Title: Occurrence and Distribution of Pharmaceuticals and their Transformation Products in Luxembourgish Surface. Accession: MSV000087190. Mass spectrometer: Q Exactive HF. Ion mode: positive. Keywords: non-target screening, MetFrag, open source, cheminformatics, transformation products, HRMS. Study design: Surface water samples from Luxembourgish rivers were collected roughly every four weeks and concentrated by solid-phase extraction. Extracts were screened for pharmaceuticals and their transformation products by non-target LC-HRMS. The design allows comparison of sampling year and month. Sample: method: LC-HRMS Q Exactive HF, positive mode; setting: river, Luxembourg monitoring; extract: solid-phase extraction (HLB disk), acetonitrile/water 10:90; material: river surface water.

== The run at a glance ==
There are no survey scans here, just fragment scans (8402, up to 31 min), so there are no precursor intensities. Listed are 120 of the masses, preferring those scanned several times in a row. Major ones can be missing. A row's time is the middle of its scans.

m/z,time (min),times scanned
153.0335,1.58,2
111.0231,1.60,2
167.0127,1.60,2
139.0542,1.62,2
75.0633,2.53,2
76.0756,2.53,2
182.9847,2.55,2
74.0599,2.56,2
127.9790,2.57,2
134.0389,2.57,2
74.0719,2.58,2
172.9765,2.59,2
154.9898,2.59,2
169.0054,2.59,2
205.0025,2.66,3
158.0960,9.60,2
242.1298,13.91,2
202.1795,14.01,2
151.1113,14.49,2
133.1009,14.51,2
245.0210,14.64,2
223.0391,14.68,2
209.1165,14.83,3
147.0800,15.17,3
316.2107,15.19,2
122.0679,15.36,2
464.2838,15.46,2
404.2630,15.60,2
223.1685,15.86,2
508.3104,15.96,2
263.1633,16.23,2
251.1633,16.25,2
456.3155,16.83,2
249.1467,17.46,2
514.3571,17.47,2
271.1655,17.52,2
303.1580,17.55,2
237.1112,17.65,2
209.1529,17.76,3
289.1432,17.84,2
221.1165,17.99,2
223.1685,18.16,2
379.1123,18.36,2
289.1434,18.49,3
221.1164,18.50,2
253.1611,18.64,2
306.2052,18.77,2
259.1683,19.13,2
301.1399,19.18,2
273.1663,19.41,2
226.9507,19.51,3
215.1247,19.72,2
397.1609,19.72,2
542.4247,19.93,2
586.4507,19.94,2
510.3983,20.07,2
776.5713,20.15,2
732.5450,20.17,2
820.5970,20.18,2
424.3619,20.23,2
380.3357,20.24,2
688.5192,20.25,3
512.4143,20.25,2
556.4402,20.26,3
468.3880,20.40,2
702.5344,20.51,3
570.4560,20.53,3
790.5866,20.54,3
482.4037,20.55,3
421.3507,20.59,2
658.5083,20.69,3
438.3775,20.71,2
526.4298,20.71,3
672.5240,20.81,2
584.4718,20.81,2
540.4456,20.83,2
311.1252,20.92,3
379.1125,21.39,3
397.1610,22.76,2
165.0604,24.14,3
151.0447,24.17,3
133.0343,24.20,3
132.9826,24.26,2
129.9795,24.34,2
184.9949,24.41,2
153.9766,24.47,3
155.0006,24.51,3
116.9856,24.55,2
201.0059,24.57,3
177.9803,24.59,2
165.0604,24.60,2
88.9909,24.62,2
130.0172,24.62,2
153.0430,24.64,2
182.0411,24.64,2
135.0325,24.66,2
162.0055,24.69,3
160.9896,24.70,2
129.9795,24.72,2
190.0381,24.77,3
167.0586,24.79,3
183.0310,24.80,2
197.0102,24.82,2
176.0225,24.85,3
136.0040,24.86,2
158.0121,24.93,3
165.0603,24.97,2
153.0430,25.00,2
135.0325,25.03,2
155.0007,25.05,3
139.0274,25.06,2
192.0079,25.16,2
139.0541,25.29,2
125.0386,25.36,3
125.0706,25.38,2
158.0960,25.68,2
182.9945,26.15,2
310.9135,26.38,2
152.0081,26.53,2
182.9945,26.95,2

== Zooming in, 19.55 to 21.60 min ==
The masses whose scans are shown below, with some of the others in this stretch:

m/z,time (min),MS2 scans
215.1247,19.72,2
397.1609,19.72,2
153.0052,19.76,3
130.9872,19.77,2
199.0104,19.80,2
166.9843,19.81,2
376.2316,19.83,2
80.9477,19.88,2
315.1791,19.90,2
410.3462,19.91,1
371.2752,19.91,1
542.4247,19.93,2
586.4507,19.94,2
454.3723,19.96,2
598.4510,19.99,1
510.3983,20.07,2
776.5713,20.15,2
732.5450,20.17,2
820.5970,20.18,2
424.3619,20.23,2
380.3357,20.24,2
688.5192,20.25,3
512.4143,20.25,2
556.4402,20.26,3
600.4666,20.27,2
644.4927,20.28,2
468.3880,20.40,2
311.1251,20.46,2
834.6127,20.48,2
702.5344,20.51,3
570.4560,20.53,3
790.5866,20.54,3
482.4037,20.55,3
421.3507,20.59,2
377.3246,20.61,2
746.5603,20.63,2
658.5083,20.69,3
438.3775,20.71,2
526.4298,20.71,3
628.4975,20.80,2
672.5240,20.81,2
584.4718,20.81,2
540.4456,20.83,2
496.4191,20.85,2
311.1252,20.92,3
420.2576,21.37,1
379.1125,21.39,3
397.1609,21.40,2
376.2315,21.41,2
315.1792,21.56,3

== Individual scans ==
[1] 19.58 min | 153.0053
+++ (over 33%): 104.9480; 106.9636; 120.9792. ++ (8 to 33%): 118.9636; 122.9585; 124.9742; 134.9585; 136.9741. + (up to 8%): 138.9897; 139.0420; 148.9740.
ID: Reads as inorganic or metal-containing ion. Confidence 0.80.

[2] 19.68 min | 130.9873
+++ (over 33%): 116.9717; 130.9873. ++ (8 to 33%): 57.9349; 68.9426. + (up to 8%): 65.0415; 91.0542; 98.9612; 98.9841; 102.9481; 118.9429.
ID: Reads as inorganic or metal-containing ion. Confidence 0.80.

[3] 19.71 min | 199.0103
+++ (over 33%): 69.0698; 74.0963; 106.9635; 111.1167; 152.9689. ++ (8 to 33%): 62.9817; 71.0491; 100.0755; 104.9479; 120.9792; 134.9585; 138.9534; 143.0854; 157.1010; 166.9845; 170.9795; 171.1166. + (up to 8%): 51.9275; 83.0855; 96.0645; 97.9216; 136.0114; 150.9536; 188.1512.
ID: Probably not a sample metabolite as such: nickel adduct ion, NiC4H13O5+. This scan alone may not settle the call. Confidence 0.72.

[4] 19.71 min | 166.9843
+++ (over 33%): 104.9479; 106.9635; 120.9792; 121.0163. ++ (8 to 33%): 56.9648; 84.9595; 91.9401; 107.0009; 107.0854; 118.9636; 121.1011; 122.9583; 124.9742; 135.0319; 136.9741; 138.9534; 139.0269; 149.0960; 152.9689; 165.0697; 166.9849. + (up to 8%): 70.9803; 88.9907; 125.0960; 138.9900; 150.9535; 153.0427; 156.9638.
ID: Reads as inorganic or metal-containing ion. Confidence 0.80.

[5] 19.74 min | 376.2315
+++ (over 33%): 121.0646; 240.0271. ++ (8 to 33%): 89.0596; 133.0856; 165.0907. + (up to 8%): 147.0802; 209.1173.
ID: The ion is C18H34NO7+. Some main peaks are unassigned, so the spectrum may be mixed.

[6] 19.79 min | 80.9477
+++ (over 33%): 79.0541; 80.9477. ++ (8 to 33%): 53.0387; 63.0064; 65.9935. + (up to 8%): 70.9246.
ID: Not annotated.

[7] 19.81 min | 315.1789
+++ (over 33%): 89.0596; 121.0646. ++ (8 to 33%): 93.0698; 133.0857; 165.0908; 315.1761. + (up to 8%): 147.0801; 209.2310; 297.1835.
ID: Tentatively 2-[2-[2-[2-(2-phenoxyethoxy)ethoxy]ethoxy]ethoxy]ethanol, OCCOCCOCCOCCOCCOc1ccccc1 or a related isomer (C16H26O6, [M+H]+). Confidence 0.53.
Chance of each structure for C16H26O6 [M+H]+: 2-[2-[2-[2-(2-phenoxyethoxy)ethoxy]ethoxy]ethoxy]ethanol, OCCOCCOCCOCCOCCOc1ccccc1, p=0.42; other, p=0.58
Assigned peaks: 315.1761 = C16H27O6+ precursor; 165.0908 = C10H13O2+; 147.0801 = C10H11O+; 133.0857 = C6H13O3+; 121.0646 = C8H9O+; 93.0698 = C7H9+; 89.0596 = C4H9O2+

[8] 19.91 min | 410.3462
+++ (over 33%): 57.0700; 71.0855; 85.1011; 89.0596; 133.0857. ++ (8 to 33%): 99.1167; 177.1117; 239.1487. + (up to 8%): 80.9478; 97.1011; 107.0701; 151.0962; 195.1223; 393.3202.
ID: Tentatively 2-[2-[2-[2-(2-undecoxyethoxy)ethoxy]ethoxy]ethoxy]ethanol, CCCCCCCCCCCOCCOCCOCCOCCOCCO or a related isomer (C21H44O6, [M+NH4]+). Confidence 0.56. Likely class: Organooxygen compounds.
Assigned peaks: 239.1487 = C10H23O6+; 195.1223 = C8H19O5+; 151.0962 = C6H15O4+; 99.1167 = C7H15+; 97.1011 = C7H13+; 85.1011 = C6H13+; 71.0855 = C5H11+; 57.0700 = C4H9+

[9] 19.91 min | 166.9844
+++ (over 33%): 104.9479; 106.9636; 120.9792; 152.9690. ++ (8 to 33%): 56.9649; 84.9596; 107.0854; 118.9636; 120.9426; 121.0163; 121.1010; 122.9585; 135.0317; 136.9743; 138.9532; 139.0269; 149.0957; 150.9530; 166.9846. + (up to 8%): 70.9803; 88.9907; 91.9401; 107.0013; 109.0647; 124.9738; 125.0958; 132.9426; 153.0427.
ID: Reads as inorganic or metal-containing ion. Confidence 0.80.

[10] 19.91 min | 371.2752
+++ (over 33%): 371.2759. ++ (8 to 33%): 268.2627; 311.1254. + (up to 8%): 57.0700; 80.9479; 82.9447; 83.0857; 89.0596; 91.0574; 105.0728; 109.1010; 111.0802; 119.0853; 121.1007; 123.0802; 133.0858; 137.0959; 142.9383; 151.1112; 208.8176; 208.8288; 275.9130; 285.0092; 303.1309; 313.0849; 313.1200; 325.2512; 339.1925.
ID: Small ions: 137.0959 C9H13O+, 123.0802 C8H11O+, 109.1010 C8H13+, 89.0596 C4H9O2+.

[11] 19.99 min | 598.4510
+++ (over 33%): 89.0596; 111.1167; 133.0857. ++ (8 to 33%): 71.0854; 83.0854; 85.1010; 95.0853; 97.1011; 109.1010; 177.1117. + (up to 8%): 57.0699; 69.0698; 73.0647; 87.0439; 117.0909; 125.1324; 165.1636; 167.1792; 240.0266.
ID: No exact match. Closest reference: Polidocanol, CCCCCCCCCCCCOCCOCCOCCOCCOCCOCCOCCOCCOCCO ([M+NH4]+ 600.4681), shifted by -2.0157 (-H2). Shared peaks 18, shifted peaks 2. Ion C30H64NO10+, neutral C30H60O10. The formula is firmer than the structure.
Assigned peaks: 177.1117 = C8H17O4+; 167.1792 = C12H23+; 133.0857 = C6H13O3+; 125.1324 = C9H17+; 117.0909 = C6H13O2+; 111.1167 = C8H15+; 109.1010 = C8H13+; 97.1011 = C7H13+; 95.0853 = C7H11+; 89.0596 = C4H9O2+; 87.0439 = C4H7O2+; 85.1010 = C6H13+; 83.0854 = C6H11+; 73.0647 = C4H9O+; 71.0854 = C5H11+; 69.0698 = C5H9+; 57.0699 = C4H9+

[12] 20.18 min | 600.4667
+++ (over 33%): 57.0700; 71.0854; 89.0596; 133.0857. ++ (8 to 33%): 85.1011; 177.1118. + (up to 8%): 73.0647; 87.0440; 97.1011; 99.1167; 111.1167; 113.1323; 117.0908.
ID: Putatively Polidocanol (C30H62O10, [M+NH4]+): CCCCCCCCCCCCOCCOCCOCCOCCOCCOCCOCCOCCOCCO Chain isomers are possible.
Assigned peaks: 177.1118 = C8H17O4+; 133.0857 = C6H13O3+; 117.0908 = C6H13O2+; 113.1323 = C8H17+; 111.1167 = C8H15+; 99.1167 = C7H15+; 97.1011 = C7H13+; 89.0596 = C4H9O2+; 87.0440 = C4H7O2+; 85.1011 = C6H13+; 73.0647 = C4H9O+; 71.0854 = C5H11+; 57.0700 = C4H9+

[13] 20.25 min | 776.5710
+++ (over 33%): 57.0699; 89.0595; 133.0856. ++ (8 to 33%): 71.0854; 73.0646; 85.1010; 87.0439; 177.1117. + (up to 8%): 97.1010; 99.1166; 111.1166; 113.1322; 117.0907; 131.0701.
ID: Ion C38H82NO14+, likely [M+NH4]+ of C38H78O14; structure open. Confidence 0.93.
Chance of each structure for C38H78O14 [M+NH4]+: CCCCCCCCCCCCOCCOCCOCCOCCOCCOCCOCCOCCOCCOCCOCCOCCOCCO, p=0.47; other, p=0.53
Assigned peaks: 177.1117 = C8H17O4+; 133.0856 = C6H13O3+; 117.0907 = C6H13O2+; 99.1166 = C7H15+; 89.0595 = C4H9O2+; 87.0439 = C4H7O2+; 85.1010 = C6H13+; 73.0646 = C4H9O+; 71.0854 = C5H11+; 57.0699 = C4H9+

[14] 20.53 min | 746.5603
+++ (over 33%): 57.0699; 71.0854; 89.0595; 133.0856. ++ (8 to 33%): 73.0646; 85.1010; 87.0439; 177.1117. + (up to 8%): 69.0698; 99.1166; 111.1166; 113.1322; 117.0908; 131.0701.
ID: Ion C37H80NO13+, likely [M+NH4]+ of C37H76O13; structure open. Confidence 0.98.
Assigned peaks: 177.1117 = C8H17O4+; 133.0856 = C6H13O3+; 117.0908 = C6H13O2+; 99.1166 = C7H15+; 89.0595 = C4H9O2+; 87.0439 = C4H7O2+; 85.1010 = C6H13+; 73.0646 = C4H9O+; 71.0854 = C5H11+; 57.0699 = C4H9+

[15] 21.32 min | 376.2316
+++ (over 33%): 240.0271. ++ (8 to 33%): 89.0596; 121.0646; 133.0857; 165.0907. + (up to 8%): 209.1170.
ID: Ion C18H34NO7+, likely [M+NH4]+ of C18H30O7; structure open. Some main peaks are unassigned, so the spectrum may be mixed.

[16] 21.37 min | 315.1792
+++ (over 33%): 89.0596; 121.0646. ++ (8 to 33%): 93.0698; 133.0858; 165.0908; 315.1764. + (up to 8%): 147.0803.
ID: Tentatively 2-[2-[2-[2-(2-phenoxyethoxy)ethoxy]ethoxy]ethoxy]ethanol, OCCOCCOCCOCCOCCOc1ccccc1 or a related isomer (C16H26O6, [M+H]+). Confidence 0.53.
Chance of each structure for C16H26O6 [M+H]+: 2-[2-[2-[2-(2-phenoxyethoxy)ethoxy]ethoxy]ethoxy]ethanol, OCCOCCOCCOCCOCCOc1ccccc1, p=0.42; other, p=0.58
Assigned peaks: 315.1764 = C16H27O6+ precursor; 165.0908 = C10H13O2+; 147.0803 = C10H11O+; 133.0858 = C6H13O3+; 121.0646 = C8H9O+; 93.0698 = C7H9+; 89.0596 = C4H9O2+

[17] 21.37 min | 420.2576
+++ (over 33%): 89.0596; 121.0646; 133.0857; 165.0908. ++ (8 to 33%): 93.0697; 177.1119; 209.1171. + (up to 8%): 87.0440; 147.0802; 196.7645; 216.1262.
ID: Likely OCCOCCOCCOCCOCCOCCOCCOc1ccccc1 (C20H34O8, [M+NH4]+). Confidence 0.78. Likely class: Phenol ethers.
Chance of each structure for C20H34O8 [M+NH4]+: OCCOCCOCCOCCOCCOCCOCCOc1ccccc1, p=0.78; other, p=0.22
Assigned peaks: 209.1171 = C12H17O3+ from *CCOCCOCCOc1ccccc1; 177.1119 = C8H17O4+ from *CCOCCOCCOCCO; 165.0908 = C10H13O2+ from *CCOCCOc1ccccc1; 147.0802 = C10H11O+; 133.0857 = C6H13O3+ from *CCOCCOCCO; 121.0646 = C8H9O+ from *CCOc1ccccc1; 93.0697 = C7H9+; 89.0596 = C4H9O2+ from *CCOCCO; 87.0440 = C4H7O2+

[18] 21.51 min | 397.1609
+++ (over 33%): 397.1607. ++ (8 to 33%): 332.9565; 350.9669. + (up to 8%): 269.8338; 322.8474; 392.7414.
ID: Tentative composition C18H30KO7+. Another ion of the same compound would help confirm this.

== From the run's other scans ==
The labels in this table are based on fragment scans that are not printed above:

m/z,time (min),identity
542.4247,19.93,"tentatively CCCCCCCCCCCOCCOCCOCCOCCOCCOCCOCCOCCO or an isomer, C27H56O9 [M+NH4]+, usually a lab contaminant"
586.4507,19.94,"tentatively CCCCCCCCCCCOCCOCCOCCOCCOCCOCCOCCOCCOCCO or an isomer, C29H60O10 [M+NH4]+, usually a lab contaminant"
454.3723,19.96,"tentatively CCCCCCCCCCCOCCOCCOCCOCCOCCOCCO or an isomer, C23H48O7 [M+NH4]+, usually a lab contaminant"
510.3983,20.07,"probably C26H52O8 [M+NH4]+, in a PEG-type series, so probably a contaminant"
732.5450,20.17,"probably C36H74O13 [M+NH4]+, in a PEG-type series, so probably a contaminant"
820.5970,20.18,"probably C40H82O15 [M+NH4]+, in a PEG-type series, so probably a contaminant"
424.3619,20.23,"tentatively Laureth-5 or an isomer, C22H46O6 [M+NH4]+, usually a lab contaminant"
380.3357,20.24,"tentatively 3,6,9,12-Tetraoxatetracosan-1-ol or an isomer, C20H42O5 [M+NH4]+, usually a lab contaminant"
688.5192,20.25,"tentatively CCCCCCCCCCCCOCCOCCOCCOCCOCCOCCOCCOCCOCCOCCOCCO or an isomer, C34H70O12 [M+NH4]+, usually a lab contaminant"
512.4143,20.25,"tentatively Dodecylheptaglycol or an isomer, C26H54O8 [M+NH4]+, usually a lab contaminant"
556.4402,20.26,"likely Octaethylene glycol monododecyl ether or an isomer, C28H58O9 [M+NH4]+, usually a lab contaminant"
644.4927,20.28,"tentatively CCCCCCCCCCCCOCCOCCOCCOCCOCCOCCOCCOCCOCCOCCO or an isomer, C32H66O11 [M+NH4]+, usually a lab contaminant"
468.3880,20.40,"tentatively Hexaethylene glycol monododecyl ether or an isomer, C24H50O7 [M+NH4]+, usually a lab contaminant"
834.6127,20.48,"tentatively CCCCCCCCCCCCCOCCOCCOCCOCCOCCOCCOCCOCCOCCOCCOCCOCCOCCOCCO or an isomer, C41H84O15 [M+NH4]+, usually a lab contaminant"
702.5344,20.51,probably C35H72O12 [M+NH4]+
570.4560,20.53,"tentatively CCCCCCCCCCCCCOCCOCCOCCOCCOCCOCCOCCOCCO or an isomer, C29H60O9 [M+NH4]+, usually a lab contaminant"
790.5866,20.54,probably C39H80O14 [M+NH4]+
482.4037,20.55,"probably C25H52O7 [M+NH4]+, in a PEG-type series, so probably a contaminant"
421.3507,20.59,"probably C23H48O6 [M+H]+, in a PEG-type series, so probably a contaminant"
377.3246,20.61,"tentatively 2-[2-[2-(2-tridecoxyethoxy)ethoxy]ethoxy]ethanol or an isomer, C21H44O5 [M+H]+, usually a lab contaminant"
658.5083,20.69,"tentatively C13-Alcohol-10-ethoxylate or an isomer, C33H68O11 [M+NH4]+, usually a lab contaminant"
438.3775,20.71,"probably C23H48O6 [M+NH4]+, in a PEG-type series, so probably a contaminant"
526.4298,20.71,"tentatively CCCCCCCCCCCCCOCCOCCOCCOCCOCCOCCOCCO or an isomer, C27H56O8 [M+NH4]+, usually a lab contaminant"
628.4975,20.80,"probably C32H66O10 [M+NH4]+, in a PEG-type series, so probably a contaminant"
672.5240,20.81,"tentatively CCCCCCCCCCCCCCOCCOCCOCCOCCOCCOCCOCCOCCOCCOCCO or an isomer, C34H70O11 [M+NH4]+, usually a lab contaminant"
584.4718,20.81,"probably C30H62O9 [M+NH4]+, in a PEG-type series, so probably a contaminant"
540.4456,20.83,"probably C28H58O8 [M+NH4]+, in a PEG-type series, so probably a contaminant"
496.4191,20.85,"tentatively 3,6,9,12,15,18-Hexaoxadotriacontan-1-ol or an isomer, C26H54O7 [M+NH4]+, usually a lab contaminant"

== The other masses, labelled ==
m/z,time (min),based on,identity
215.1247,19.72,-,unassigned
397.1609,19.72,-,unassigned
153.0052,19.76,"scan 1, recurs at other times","probably an inorganic or metal-containing ion (perhaps background, or a peak's tail)"
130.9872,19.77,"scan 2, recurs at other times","probably an inorganic or metal-containing ion (perhaps background, or a peak's tail)"
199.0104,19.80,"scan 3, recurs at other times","probably a nickel adduct ion (perhaps background, or a peak's tail)"
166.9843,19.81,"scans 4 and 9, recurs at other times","probably an inorganic or metal-containing ion (perhaps background, or a peak's tail)"
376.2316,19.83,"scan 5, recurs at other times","probably C18H34NO7+ (the spectrum may be mixed) (perhaps background, or a peak's tail)"
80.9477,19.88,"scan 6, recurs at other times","unassigned (perhaps background, or a peak's tail)"
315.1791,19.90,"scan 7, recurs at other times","tentatively 2-[2-[2-[2-(2-phenoxyethoxy)ethoxy]ethoxy]ethoxy]ethanol or an isomer, C16H26O6 [M+H]+, usually a lab contaminant (perhaps background, or a peak's tail)"
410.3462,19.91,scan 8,"tentatively 2-[2-[2-[2-(2-undecoxyethoxy)ethoxy]ethoxy]ethoxy]ethanol or an isomer, C21H44O6 [M+NH4]+, usually a lab contaminant"
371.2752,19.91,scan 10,unassigned
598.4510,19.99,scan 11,"probably C30H60O10 [M+NH4]+, in a PEG-type series, so probably a contaminant"
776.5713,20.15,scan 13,"probably C38H78O14 [M+NH4]+, in a PEG-type series, so probably a contaminant"
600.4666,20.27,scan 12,"putatively Polidocanol or an isomer, C30H62O10 [M+NH4]+, usually a lab contaminant"
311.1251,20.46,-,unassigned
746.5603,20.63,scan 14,probably C37H76O13 [M+NH4]+
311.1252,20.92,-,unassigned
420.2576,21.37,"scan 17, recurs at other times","likely OCCOCCOCCOCCOCCOCCOCCOc1ccccc1, C20H34O8 [M+NH4]+, usually a lab contaminant (perhaps background, or a peak's tail)"
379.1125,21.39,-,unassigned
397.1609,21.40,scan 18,tentatively C18H30KO7+
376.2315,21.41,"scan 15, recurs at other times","probably C18H30O7 [M+NH4]+ (the spectrum may be mixed) (perhaps background, or a peak's tail)"
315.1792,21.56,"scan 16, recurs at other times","tentatively 2-[2-[2-[2-(2-phenoxyethoxy)ethoxy]ethoxy]ethoxy]ethanol or an isomer, C16H26O6 [M+H]+, usually a lab contaminant (perhaps background, or a peak's tail)"